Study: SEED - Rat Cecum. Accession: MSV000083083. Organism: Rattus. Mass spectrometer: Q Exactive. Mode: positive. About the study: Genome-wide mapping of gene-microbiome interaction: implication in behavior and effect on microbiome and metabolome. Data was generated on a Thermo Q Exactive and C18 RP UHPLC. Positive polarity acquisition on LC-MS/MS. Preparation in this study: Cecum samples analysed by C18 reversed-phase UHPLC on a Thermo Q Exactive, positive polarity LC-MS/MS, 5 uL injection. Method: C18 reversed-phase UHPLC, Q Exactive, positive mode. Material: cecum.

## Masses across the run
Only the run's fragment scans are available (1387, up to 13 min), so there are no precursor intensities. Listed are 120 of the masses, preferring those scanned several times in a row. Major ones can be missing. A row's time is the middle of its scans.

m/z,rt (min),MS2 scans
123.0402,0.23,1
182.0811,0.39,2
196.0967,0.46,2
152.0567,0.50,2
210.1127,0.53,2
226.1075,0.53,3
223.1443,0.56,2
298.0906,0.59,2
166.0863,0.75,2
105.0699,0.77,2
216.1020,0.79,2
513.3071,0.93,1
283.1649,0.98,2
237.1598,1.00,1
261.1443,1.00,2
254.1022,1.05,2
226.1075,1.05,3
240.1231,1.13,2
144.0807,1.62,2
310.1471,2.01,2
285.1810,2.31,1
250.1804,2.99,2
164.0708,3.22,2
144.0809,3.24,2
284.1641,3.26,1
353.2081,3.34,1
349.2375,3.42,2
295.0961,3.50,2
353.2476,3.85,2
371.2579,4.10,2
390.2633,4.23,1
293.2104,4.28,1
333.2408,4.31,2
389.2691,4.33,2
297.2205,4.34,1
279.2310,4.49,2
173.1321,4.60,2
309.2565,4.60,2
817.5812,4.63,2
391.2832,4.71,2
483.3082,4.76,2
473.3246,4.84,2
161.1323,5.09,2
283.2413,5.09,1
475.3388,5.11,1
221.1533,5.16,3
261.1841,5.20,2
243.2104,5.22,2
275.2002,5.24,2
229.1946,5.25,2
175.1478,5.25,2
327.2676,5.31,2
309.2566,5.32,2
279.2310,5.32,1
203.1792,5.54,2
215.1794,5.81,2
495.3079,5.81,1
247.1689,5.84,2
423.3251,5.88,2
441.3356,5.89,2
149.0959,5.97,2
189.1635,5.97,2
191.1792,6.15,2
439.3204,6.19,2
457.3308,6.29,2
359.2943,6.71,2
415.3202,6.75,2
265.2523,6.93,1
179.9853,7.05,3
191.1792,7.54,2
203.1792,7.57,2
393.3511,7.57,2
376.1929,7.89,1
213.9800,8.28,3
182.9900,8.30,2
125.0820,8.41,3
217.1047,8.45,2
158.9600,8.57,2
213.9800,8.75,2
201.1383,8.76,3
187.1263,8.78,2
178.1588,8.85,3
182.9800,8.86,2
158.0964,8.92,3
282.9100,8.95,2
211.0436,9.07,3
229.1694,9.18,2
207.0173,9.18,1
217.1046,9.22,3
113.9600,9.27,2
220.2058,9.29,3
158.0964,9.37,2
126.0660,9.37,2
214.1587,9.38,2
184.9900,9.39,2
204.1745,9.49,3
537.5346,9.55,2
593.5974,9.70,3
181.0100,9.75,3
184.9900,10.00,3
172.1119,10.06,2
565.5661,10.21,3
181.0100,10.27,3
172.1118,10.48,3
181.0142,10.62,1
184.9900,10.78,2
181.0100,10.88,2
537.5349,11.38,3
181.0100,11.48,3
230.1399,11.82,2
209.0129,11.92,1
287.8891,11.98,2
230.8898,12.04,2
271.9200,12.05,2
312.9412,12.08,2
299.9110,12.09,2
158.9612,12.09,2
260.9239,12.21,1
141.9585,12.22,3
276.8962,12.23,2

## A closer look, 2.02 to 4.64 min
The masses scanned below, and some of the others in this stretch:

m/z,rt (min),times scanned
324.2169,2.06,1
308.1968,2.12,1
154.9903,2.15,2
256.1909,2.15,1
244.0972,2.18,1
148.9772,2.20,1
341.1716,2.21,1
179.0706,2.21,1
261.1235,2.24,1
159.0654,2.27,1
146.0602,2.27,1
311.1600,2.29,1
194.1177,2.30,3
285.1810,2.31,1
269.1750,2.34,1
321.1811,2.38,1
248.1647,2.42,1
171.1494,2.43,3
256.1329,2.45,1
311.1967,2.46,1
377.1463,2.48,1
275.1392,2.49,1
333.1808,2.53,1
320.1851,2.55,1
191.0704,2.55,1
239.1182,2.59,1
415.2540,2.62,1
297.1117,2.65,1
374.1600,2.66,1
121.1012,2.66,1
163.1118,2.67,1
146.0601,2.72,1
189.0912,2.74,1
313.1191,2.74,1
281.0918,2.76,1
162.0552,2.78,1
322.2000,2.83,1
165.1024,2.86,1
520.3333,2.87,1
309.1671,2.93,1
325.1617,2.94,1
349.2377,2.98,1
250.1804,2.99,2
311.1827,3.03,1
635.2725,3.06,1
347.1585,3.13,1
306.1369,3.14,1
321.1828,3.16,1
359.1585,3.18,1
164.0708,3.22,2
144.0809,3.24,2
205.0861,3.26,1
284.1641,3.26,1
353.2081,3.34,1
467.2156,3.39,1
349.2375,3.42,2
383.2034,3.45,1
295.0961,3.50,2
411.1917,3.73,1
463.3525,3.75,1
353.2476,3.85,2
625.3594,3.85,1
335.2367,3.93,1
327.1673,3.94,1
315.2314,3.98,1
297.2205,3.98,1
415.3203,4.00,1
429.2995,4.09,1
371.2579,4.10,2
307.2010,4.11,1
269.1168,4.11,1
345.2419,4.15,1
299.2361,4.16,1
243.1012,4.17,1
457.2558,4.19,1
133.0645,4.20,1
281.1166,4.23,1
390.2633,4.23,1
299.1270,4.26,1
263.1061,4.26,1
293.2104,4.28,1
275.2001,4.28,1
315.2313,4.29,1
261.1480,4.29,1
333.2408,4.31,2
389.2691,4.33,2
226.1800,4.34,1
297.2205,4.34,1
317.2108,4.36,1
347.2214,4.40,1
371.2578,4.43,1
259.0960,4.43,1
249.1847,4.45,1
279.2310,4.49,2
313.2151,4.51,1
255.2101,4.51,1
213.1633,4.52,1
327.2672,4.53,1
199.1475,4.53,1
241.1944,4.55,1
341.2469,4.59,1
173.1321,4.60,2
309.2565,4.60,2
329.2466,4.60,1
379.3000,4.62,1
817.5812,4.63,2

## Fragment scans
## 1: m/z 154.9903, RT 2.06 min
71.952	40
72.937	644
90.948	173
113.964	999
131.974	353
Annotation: Likely inorganic or metal-containing ion. Confidence 0.80.

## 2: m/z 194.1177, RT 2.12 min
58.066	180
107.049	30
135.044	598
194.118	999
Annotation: [M]+ of C11H16NO2; best candidate, uncertain: (4-carboxyphenyl)methyl-trimethylazanium, C[N+](C)(C)Cc1ccc(C(=O)O)cc1. Confidence 0.58.
Possible structures for C11H16NO2 [M]+ (probability): 0.58 (4-carboxyphenyl)methyl-trimethylazanium, C[N+](C)(C)Cc1ccc(C(=O)O)cc1 | 0.06 (3-carboxyphenyl)methyl-trimethylazanium, C[N+](C)(C)Cc1cccc(C(=O)O)c1 | 0.36 none of these
Peak assignments: 58.066 = C3H8N+ | 107.049 = C7H7O+ (C4H9NO lost) | 135.044 = C8H7O2+ (C3H9N lost) | 194.118 = precursor

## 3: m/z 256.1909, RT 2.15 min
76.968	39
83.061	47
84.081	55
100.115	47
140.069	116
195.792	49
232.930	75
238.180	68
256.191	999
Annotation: The ion is C14H26NO3+. A better scan would help confirm this.

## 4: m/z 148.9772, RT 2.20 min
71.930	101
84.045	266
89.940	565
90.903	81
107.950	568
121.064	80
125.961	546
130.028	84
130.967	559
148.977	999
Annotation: Likely inorganic or metal-containing ion. Confidence 0.80.

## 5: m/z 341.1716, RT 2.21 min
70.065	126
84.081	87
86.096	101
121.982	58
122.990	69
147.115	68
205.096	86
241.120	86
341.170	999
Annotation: Tentative composition C16H25N2O6+. A better scan would help confirm this. Confidence 0.73.
Peak assignments: 70.065 = C4H8N+ | 84.081 = C5H10N+ | 86.096 = C5H12N+ | 205.096 = C11H13N2O2+ | 341.170 = precursor

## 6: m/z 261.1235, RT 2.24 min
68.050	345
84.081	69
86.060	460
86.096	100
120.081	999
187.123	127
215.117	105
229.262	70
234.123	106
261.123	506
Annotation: Likely formula C14H16N2O3 ([M+H]+, ion C14H17N2O3+). Confidence 0.96. Likely class: Carboxylic acids and derivatives.
Possible structures for C14H16N2O3 [M+H]+ (probability): 0.25 cyclo(Phe-4-Hyp), O=C1C(Cc2ccccc2)N=C(O)C2CC(O)CN12 | 0.21 cyclo(-L-Phe-D-6-Hyp), O=C1C(Cc2ccccc2)N=C(O)C2(O)CCCN12 | 0.15 3S-hydroxylcyclo(S-Pro-S-Phe), O=C1NC(Cc2ccccc2)C(=O)N2C(O)CCC12 | 0.39 none of these
Peak assignments: 68.050 = C4H6N+ | 84.081 = C5H10N+ | 86.060 = C4H8NO+ | 86.096 = C5H12N+ | 120.081 = C8H10N+ | 187.123 = C12H15N2+ (C2H2O3 lost) | 215.117 = C13H15N2O+ (CH2O2 lost) | 261.123 = precursor

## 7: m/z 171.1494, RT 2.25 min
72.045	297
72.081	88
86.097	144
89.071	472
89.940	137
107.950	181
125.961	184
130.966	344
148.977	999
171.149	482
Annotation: Tentative composition C9H19N2O+. Some main peaks are unassigned, so the spectrum may be mixed.

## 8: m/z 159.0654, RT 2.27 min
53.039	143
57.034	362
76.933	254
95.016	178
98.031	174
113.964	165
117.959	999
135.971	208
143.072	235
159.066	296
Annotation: Tentative composition C7H11O4+. A better scan would help confirm this.

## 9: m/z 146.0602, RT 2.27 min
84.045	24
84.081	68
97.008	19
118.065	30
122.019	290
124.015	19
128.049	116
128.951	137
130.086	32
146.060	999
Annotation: The ion is C9H8NO+.

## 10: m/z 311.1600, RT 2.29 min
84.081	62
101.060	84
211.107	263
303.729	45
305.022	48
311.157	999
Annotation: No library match. Formula candidates: C15H23N2O5+, score 0.55. The first would be C15H22N2O5 as [M+H]+. If C15H23N2O5+: fragment formulas: 211.107 C10H15N2O3+, 101.060 C5H9O2+, 84.081 C5H10N+.

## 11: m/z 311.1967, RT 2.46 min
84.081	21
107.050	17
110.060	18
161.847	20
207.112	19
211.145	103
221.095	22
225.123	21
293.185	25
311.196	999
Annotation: Tentative composition C16H27N2O4+. Confidence 0.60.
Peak assignments: 84.081 = C5H10N+ | 107.050 = C7H7O+ | 110.060 = C6H8NO+ | 207.112 = C11H15N2O2+ | 211.145 = C11H19N2O2+ | 225.123 = C11H17N2O3+ (C5H10O lost) | 293.185 = C16H25N2O3+ (H2O lost) | 311.196 = precursor

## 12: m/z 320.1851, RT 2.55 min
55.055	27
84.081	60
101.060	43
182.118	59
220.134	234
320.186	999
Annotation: The ion is C18H26NO4+. Confidence 0.98.
Peak assignments: 55.055 = C4H7+ | 84.081 = C5H10N+ | 101.060 = C5H9O2+ | 182.118 = C10H16NO2+ | 220.134 = C13H18NO2+ | 320.186 = precursor

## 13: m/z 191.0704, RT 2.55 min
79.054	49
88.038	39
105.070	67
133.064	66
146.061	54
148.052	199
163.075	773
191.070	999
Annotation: The ion is C11H11O3+. Confidence 1.00. Likely class: Cinnamic acids and derivatives.
Peak assignments: 79.054 = C6H7+ | 105.070 = C8H9+ (C3H2O3 lost) | 133.064 = C9H9O+ (C2H2O2 lost) | 148.052 = C9H8O2+• | 163.075 = C10H11O2+ (CO lost) | 191.070 = precursor

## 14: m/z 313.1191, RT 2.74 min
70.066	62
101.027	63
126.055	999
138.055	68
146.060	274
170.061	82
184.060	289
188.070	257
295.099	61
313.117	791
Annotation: Likely formula C17H16N2O4 ([M+H]+, ion C17H17N2O4+). Confidence 0.97.
Possible structures for C17H16N2O4 [M+H]+ (probability): 0.50 Calipyridone C, Cc1cc(O)cc(=O)n1C(Cc1c[nH]c2ccccc12)C(=O)O | 0.03 2-(2,6-dihydroxyanilino)-3-(1H-indol-3-yl)propanoic acid, O=C(O)C(Cc1c[nH]c2ccccc12)Nc1c(O)cccc1O | 0.47 none of these
Peak assignments: 70.066 = C4H8N+ | 126.055 = C6H8NO2+ | 138.055 = C7H8NO2+ | 146.060 = C9H8NO+ | 170.061 = C11H8NO+ | 184.060 = C8H10NO4+ | 188.070 = C11H10NO2+ | 313.117 = precursor

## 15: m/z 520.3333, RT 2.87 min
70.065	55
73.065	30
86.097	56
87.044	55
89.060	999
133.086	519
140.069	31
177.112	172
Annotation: The ion is C22H50NO12+. Confidence 0.98. Likely class: Organooxygen compounds.
Peak assignments: 87.044 = C4H7O2+ | 89.060 = C4H9O2+ | 133.086 = C6H13O3+ | 177.112 = C8H17O4+

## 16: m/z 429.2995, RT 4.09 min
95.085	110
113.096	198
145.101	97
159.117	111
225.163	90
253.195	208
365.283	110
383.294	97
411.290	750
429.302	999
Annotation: The ion is C27H41O4+. Confidence 1.00.
Peak assignments: 95.085 = C7H11+ | 113.096 = C7H13O+ | 145.101 = C11H13+ | 159.117 = C12H15+ | 225.163 = C17H21+ | 253.195 = C19H25+ | 365.283 = C26H37O+ (CH2O2 + H2O lost) | 383.294 = C26H39O2+ (CH2O2 lost) | 411.290 = C27H39O3+ (H2O lost) | 429.302 = precursor

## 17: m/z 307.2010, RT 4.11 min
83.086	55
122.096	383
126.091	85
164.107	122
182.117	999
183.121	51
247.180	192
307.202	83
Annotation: Tentative composition C17H27N2O3+. Confidence 0.51.
Peak assignments: 83.086 = C6H11+ | 122.096 = C8H12N+ | 126.091 = C7H12NO+ | 164.107 = C10H14NO+ | 182.117 = C10H16NO2+ | 247.180 = C15H23N2O+ (C2H4O2 lost) | 307.202 = precursor

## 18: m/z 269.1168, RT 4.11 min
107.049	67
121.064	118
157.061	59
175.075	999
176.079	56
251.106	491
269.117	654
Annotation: The ion is C17H17O3+. Confidence 1.00.
Peak assignments: 107.049 = C7H7O+ | 121.064 = C8H9O+ | 175.075 = C11H11O2+ (C6H6O lost) | 251.106 = C17H15O2+ (H2O lost) | 269.117 = precursor

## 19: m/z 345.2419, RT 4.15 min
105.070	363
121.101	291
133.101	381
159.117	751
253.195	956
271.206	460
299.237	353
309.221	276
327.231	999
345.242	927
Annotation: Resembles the [M+H-H2O]+ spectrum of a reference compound (CC1(C(=O)O)CCCC2(C)C1CCC13CC(CCC21)C1(CO)OC31, m/z 317.2111); the precursor differs by +C2H4. That gives C22H33O3+. The link is tentative.
Peak assignments: 105.070 = C8H9+ | 121.101 = C9H13+ | 133.101 = C10H13+ | 159.117 = C12H15+ | 253.195 = C19H25+ (C3H8O3 lost) | 271.206 = C19H27O+ (C3H6O2 lost) | 299.237 = C21H31O+ (CH2O2 lost) | 309.221 = C22H29O+ (2 H2O lost) | 327.231 = C22H31O2+ (H2O lost) | 345.242 = precursor

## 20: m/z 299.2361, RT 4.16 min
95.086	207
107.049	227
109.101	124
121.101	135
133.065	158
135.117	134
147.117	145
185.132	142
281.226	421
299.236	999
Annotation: The ion is C21H31O+. Confidence 1.00. Likely class: Steroids and steroid derivatives.
Peak assignments: 95.086 = C7H11+ | 107.049 = C7H7O+ | 109.101 = C8H13+ | 121.101 = C9H13+ | 133.065 = C9H9O+ | 135.117 = C10H15+ | 147.117 = C11H15+ | 185.132 = C14H17+ | 281.226 = C21H29+ (H2O lost) | 299.236 = precursor

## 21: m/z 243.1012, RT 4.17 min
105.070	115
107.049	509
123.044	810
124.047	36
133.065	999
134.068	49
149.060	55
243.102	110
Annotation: [M+H]+, C15H14O3, Oc1ccc(C2COc3cc(O)ccc3C2)cc1, Equol [level 2]. Belongs to Phenylpropanoids and polyketides > Isoflavonoids.
Peak assignments: 105.070 = C8H9+ | 107.049 = C7H7O+ hydroxybenzyl | 123.044 = C7H7O2+ | 133.065 = C9H9O+ | 149.060 = C9H9O2+ (piece *C1COc2cc(O)ccc2C1) | 243.102 = precursor

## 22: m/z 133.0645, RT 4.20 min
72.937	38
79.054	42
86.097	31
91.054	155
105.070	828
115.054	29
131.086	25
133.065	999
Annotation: The ion is C9H9O+. Confidence 1.00.
Peak assignments: 79.054 = C6H7+ (C3H2O lost) | 91.054 = C7H7+ (C2H2O lost) | 105.070 = C8H9+ (CO lost) | 133.065 = precursor

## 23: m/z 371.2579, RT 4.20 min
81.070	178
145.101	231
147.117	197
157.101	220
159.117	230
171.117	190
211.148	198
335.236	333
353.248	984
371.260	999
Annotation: The ion is C24H35O3+. Confidence 1.00. Likely class: Steroids and steroid derivatives.
Peak assignments: 81.070 = C6H9+ | 145.101 = C11H13+ | 147.117 = C11H15+ | 157.101 = C12H13+ | 159.117 = C12H15+ | 171.117 = C13H15+ | 211.148 = C16H19+ | 335.236 = C24H31O+ (2 H2O lost) | 353.248 = C24H33O2+ (H2O lost) | 371.260 = precursor

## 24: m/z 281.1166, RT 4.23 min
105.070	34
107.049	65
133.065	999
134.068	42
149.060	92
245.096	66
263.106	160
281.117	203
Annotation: The ion is C18H17O3+. Confidence 0.98. Likely class: Furanoid lignans.
Peak assignments: 107.049 = C7H7O+ | 133.065 = C9H9O+ | 149.060 = C9H9O2+ | 245.096 = C18H13O+ (2 H2O lost) | 263.106 = C18H15O2+ (H2O lost) | 281.117 = precursor

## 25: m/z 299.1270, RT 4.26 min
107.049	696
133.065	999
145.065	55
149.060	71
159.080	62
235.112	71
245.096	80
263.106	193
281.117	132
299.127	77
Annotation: Putatively Enterolactone (C18H18O4, [M+H]+): Oc1cccc(CC2C(=O)OCC2Cc2cccc(O)c2)c1. Belongs to Furanoid lignans.
Peak assignments: 107.049 = C7H7O+ (piece *Cc1cccc(O)c1) | 133.065 = C9H9O+ | 145.065 = C10H9O+ | 149.060 = C9H9O2+ | 159.080 = C11H11O+ | 235.112 = C17H15O+ (CH2O2 + H2O lost) | 245.096 = C18H13O+ (3 H2O lost) | 263.106 = C18H15O2+ (2 H2O lost) | 281.117 = C18H17O3+ (H2O lost) | 299.127 = precursor

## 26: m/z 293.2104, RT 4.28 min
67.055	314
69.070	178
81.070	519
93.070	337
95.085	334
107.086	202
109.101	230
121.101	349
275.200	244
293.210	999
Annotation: The ion is C18H29O3+. Confidence 1.00. Likely class: Fatty Acyls.
Peak assignments: 67.055 = C5H7+ | 69.070 = C5H9+ | 81.070 = C6H9+ | 93.070 = C7H9+ | 95.085 = C7H11+ | 107.086 = C8H11+ | 109.101 = C8H13+ | 121.101 = C9H13+ | 275.200 = C18H27O2+ (H2O lost) | 293.210 = precursor

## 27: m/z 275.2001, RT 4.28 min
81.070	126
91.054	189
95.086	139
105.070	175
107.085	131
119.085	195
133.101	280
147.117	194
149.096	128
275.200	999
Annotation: The ion is C18H27O2+. Confidence 1.00. Likely class: Fatty Acyls.
Peak assignments: 81.070 = C6H9+ | 91.054 = C7H7+ | 95.086 = C7H11+ | 105.070 = C8H9+ | 107.085 = C8H11+ | 119.085 = C9H11+ | 133.101 = C10H13+ | 147.117 = C11H15+ | 149.096 = C10H13O+ | 275.200 = precursor

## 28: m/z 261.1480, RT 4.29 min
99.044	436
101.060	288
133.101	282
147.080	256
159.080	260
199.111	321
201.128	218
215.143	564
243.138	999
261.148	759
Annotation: Likely formula C16H20O3 ([M+H]+, ion C16H21O3+). Confidence 0.81.
Possible structures (probability): 0.07 CC(O)C=CC1C=CC(=O)C1=CCCCCCC(=O)O as [M+H-H2O]+ | 0.05 CC=CCC1C=CC(=O)C1=CCC1CCCC(=O)O1 as [M+H]+ | 0.88 none of these
Peak assignments: 99.044 = C5H7O2+ | 101.060 = C5H9O2+ | 133.101 = C10H13+ | 147.080 = C10H11O+ | 159.080 = C11H11O+ | 199.111 = C14H15O+ (C2H6O2 lost) | 201.128 = C14H17O+ (C2H4O2 lost) | 215.143 = C15H19O+ (CH2O2 lost) | 243.138 = C16H19O2+ (H2O lost) | 261.148 = precursor

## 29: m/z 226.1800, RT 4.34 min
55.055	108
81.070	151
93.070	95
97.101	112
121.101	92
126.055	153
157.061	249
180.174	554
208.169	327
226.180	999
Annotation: The ion is C13H24NO2+. Confidence 0.99.
Peak assignments: 55.055 = C4H7+ | 81.070 = C6H9+ | 93.070 = C7H9+ | 97.101 = C7H13+ | 121.101 = C9H13+ | 126.055 = C6H8NO2+ | 180.174 = C12H22N+ (CH2O2 lost) | 208.169 = C13H22NO+ (H2O lost) | 226.180 = precursor

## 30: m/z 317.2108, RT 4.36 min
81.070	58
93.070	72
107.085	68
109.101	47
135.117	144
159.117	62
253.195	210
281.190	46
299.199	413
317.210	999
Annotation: The ion is C20H29O3+. Confidence 0.99.
Peak assignments: 81.070 = C6H9+ | 93.070 = C7H9+ | 107.085 = C8H11+ | 109.101 = C8H13+ | 135.117 = C10H15+ | 159.117 = C12H15+ | 253.195 = C19H25+ (CH2O2 + H2O lost) | 281.190 = C20H25O+ (2 H2O lost) | 299.199 = C20H27O2+ (H2O lost) | 317.210 = precursor

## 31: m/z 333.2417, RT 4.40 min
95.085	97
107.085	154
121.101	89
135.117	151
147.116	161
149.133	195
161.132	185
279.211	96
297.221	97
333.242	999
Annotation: Likely formula C21H32O3 ([M+H]+, ion C21H33O3+). Confidence 0.91. Likely class: Steroids and steroid derivatives.
Possible structures for C21H32O3 [M+H]+ (probability): 0.10 CC12CCC3C(CCC4CC(O)CCC43C)C1CC=C2C(=O)CO (in silico) | 0.07 Alfaxalone, CC(=O)C1CCC2C3CCC4CC(O)CCC4(C)C3C(=O)CC12C | 0.06 CC(=O)C1=CC(O)C2C3CCC4CC(O)CCC4(C)C3CCC12C | 0.04 CC(=O)C1CC2C3CCC4CC(O)CCC4(C)C3CCC2(C)C1=O | 0.03 CC(=O)C12OC1CC1C3CCC4CC(O)CCC4(C)C3CCC12C | 0.70 none of these
Peak assignments: 95.085 = C7H11+ | 107.085 = C8H11+ | 121.101 = C9H13+ | 135.117 = C10H15+ | 147.116 = C11H15+ | 149.133 = C11H17+ | 161.132 = C12H17+ | 279.211 = C21H27+ (3 H2O lost) | 297.221 = C21H29O+ (2 H2O lost) | 333.242 = precursor

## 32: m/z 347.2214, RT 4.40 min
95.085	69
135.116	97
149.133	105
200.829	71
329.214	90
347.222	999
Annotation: The ion is C21H31O4+. Confidence 0.99.
Possible structures for C21H30O4 [M+H]+ (probability): 0.07 15-oxo-15-phenoxypentadec-13-enoic acid, O=C(O)CCCCCCCCCCCC=CC(=O)Oc1ccccc1 | 0.05 CC12CC(C=O)C(=O)C(O)=C1CCC1C2CCC2(C)C1CCC2(C)O | 0.88 none of these
Peak assignments: 95.085 = C7H11+ | 135.116 = C10H15+ | 149.133 = C11H17+ | 347.222 = precursor

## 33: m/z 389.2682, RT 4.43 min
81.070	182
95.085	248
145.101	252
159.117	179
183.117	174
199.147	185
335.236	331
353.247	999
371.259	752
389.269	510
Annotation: The ion is C24H37O4+. Confidence 1.00. Likely class: Steroids and steroid derivatives.
Peak assignments: 81.070 = C6H9+ | 95.085 = C7H11+ | 145.101 = C11H13+ | 159.117 = C12H15+ | 183.117 = C14H15+ | 199.147 = C15H19+ | 335.236 = C24H31O+ (3 H2O lost) | 353.247 = C24H33O2+ (2 H2O lost) | 371.259 = C24H35O3+ (H2O lost) | 389.269 = precursor

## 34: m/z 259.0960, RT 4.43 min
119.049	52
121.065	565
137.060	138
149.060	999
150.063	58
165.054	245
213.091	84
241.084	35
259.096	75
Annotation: C15H14O4, seen as [M+H]+; assigned to O-Desmethylangolensin, CC(C(=O)c1ccc(O)cc1O)c1ccc(O)cc1. Confidence 0.97. Likely class: Stilbenes.
Possible structures for C15H14O4 [M+H]+ (probability): 0.97 O-Desmethylangolensin, CC(C(=O)c1ccc(O)cc1O)c1ccc(O)cc1 | 0.03 none of these
Peak assignments: 119.049 = C8H7O+ | 121.065 = C8H9O+ (piece *C(C)c1ccc(O)cc1) | 137.060 = C8H9O2+ | 149.060 = C9H9O2+ (piece *C(=O)C(C)c1ccc(O)cc1) | 165.054 = C9H9O3+ (piece *C(C)C(=O)c1ccc(O)cc1O) | 213.091 = C14H13O2+ (CH2O2 lost) | 259.096 = precursor

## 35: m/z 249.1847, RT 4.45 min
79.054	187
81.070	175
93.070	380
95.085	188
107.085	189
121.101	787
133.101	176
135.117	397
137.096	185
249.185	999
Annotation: The ion is C16H25O2+. Confidence 1.00.
Peak assignments: 79.054 = C6H7+ | 81.070 = C6H9+ | 93.070 = C7H9+ | 95.085 = C7H11+ | 107.085 = C8H11+ | 121.101 = C9H13+ | 133.101 = C10H13+ | 135.117 = C10H15+ | 137.096 = C9H13O+ | 249.185 = precursor

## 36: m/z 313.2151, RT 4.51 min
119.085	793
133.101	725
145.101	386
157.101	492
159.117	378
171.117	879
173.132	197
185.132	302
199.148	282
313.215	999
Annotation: Tentative composition C21H29O2+. Confidence 0.81.
Peak assignments: 119.085 = C9H11+ | 133.101 = C10H13+ | 145.101 = C11H13+ | 157.101 = C12H13+ | 159.117 = C12H15+ | 171.117 = C13H15+ | 173.132 = C13H17+ | 185.132 = C14H17+ | 199.148 = C15H19+ | 313.215 = precursor

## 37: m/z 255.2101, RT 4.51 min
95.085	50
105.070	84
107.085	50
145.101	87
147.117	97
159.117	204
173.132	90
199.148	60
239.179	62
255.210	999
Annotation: The ion is C19H27+. Confidence 0.96.
Possible structures (probability): 0.17 Androsterone, CC12CCC3C(CCC4CC(O)CCC43C)C1CCC2=O as [M+H-2H2O]+ | 0.16 CC12CCCC1C1=CC=C3C=CCCC3(C)C1CC2 as [M+H]+ | 0.67 none of these
Peak assignments: 95.085 = C7H11+ | 105.070 = C8H9+ | 107.085 = C8H11+ | 145.101 = C11H13+ | 147.117 = C11H15+ | 159.117 = C12H15+ (C7H12 lost) | 173.132 = C13H17+ (C6H10 lost) | 199.148 = C15H19+ (C4H8 lost) | 239.179 = C18H23+ (CH4 lost) | 255.210 = precursor

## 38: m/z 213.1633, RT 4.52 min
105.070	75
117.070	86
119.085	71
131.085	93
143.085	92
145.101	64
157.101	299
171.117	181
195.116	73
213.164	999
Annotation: The ion is C16H21+. Confidence 1.00.
Peak assignments: 105.070 = C8H9+ | 117.070 = C9H9+ (C7H12 lost) | 119.085 = C9H11+ (C7H10 lost) | 131.085 = C10H11+ (C6H10 lost) | 143.085 = C11H11+ (C5H10 lost) | 145.101 = C11H13+ (C5H8 lost) | 157.101 = C12H13+ (C4H8 lost) | 171.117 = C13H15+ (C3H6 lost) | 213.164 = precursor

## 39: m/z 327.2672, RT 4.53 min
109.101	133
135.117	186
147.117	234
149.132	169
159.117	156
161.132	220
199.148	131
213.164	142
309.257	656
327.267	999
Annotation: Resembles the [M+H-2H2O]+ spectrum of Lithocholic acid (CC(CCC(=O)O)C1CCC2C3CCC4CC(O)CCC4(C)C3CCC12C, m/z 341.2839); the precursor differs by -CH2. Ion formula C23H35O+. The scaffold is a hypothesis.
Peak assignments: 109.101 = C8H13+ | 135.117 = C10H15+ | 147.117 = C11H15+ | 149.132 = C11H17+ | 159.117 = C12H15+ | 161.132 = C12H17+ | 199.148 = C15H19+ | 213.164 = C16H21+ | 309.257 = C23H33+ (H2O lost) | 327.267 = precursor

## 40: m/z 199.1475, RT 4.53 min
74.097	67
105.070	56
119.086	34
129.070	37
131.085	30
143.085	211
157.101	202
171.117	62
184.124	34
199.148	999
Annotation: The ion is C15H19+. Confidence 1.00.
Peak assignments: 105.070 = C8H9+ (C7H10 lost) | 119.086 = C9H11+ (C6H8 lost) | 129.070 = C10H9+ (C5H10 lost) | 131.085 = C10H11+ (C5H8 lost) | 143.085 = C11H11+ (C4H8 lost) | 157.101 = C12H13+ (C3H6 lost) | 171.117 = C13H15+ (C2H4 lost) | 184.124 = C14H16+• | 199.148 = precursor

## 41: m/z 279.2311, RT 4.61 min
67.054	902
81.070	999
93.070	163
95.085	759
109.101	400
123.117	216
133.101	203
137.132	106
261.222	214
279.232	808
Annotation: The ion is C18H31O2+. Confidence 1.00. Likely class: Fatty Acyls.
Peak assignments: 67.054 = C5H7+ | 81.070 = C6H9+ | 93.070 = C7H9+ | 95.085 = C7H11+ | 109.101 = C8H13+ | 123.117 = C9H15+ | 133.101 = C10H13+ | 137.132 = C10H17+ | 261.222 = C18H29O+ (H2O lost) | 279.232 = precursor

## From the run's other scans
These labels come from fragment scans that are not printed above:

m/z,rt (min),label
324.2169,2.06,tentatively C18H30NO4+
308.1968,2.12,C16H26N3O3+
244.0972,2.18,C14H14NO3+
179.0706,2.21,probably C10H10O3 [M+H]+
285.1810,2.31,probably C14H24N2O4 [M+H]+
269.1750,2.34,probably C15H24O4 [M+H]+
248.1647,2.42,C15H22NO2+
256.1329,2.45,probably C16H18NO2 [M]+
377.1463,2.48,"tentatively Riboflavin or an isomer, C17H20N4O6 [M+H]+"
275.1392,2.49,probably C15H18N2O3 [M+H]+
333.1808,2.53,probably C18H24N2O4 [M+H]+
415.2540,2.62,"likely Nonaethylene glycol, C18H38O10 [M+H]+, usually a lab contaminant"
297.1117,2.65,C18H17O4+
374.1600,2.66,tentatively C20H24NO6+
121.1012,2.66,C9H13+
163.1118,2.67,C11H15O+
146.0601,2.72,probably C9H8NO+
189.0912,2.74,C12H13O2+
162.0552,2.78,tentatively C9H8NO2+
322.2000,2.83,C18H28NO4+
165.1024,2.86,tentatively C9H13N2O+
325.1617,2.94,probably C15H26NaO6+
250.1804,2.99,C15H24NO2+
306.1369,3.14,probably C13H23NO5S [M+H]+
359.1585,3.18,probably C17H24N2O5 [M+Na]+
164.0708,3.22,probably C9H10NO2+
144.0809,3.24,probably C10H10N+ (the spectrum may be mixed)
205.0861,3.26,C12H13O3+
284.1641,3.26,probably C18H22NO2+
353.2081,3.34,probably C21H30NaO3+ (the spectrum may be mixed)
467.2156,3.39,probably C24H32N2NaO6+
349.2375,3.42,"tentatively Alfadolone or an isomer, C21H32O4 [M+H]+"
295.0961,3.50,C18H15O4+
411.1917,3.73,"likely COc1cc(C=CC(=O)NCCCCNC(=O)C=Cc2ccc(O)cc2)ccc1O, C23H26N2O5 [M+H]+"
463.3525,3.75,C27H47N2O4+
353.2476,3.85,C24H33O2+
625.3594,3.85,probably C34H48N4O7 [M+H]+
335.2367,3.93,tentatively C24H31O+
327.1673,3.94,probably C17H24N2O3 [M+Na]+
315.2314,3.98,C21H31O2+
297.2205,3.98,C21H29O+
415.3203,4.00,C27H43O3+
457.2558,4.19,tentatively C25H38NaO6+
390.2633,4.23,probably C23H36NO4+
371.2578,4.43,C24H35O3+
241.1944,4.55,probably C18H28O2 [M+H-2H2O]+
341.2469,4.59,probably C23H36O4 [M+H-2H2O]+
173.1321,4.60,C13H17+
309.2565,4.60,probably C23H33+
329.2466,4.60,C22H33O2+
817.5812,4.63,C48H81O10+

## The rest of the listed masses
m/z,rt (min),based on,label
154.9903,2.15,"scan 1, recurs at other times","probably an inorganic or metal-containing ion (perhaps background, or a peak's tail)"
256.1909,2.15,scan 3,probably C14H26NO3+
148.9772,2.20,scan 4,probably an inorganic or metal-containing ion
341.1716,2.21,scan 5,tentatively C16H25N2O6+
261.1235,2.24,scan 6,probably C14H16N2O3 [M+H]+
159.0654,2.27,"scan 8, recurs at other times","tentatively C7H11O4+ (perhaps background, or a peak's tail)"
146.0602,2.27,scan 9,probably C9H8NO+
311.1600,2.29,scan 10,unknown
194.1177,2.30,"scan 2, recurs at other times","tentatively (4-carboxyphenyl)methyl-trimethylazanium, C11H16NO2 [M]+, usually a lab contaminant (perhaps background, or a peak's tail)"
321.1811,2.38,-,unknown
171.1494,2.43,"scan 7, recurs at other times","tentatively C9H19N2O+ (the spectrum may be mixed) (perhaps background, or a peak's tail)"
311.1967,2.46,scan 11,tentatively C16H27N2O4+
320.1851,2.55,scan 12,C18H26NO4+
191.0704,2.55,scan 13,C11H11O3+
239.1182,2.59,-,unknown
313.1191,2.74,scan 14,probably C17H16N2O4 [M+H]+
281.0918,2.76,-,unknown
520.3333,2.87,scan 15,C22H50NO12+
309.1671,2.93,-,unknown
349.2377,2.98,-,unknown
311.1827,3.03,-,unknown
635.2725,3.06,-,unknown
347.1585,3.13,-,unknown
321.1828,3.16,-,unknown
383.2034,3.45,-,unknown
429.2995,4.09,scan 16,C27H41O4+
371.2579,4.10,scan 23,C24H35O3+
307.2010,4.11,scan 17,tentatively C17H27N2O3+
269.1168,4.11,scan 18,C17H17O3+
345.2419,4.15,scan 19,C22H33O3+
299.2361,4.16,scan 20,C21H31O+
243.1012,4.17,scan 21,"putatively Equol, C15H14O3 [M+H]+"
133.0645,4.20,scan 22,C9H9O+
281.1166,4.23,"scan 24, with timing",probably [M+H-H2O]+ of the molecule that gives 299.1270 (putatively Enterolactone)
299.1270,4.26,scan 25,"putatively Enterolactone, C18H18O4 [M+H]+"
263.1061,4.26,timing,probably [M+H-2H2O]+ of the molecule that gives 299.1270 (putatively Enterolactone)
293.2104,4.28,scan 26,C18H29O3+
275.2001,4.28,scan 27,C18H27O2+
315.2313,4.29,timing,probably [M+H-H2O]+ of the molecule that gives 333.2408 (C21H32O3)
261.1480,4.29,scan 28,probably C16H20O3 [M+H]+
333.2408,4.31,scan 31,probably C21H32O3 [M+H]+
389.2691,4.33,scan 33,C24H37O4+
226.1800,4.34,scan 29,C13H24NO2+
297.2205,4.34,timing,probably [M+H-2H2O]+ of the molecule that gives 333.2408 (C21H32O3)
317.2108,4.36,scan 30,C20H29O3+
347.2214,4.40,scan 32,C21H31O4+
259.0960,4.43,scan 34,"O-Desmethylangolensin, C15H14O4 [M+H]+"
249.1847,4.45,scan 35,C16H25O2+
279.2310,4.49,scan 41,C18H31O2+
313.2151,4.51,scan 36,tentatively C21H29O2+
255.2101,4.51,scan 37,C19H27+
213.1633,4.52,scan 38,C16H21+
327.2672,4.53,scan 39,C23H35O+
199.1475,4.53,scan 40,C15H19+
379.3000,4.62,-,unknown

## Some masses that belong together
- At 4.26 min, 3 masses probably come from one molecule, putatively Enterolactone (C18H18O4): 299.1270 [M+H]+, 281.1166 [M+H-H2O]+ and 263.1061 [M+H-2H2O]+.
- At 4.31 min, 3 masses probably come from one molecule, C21H32O3: 333.2408 [M+H]+, 315.2313 [M+H-H2O]+ and 297.2205 [M+H-2H2O]+.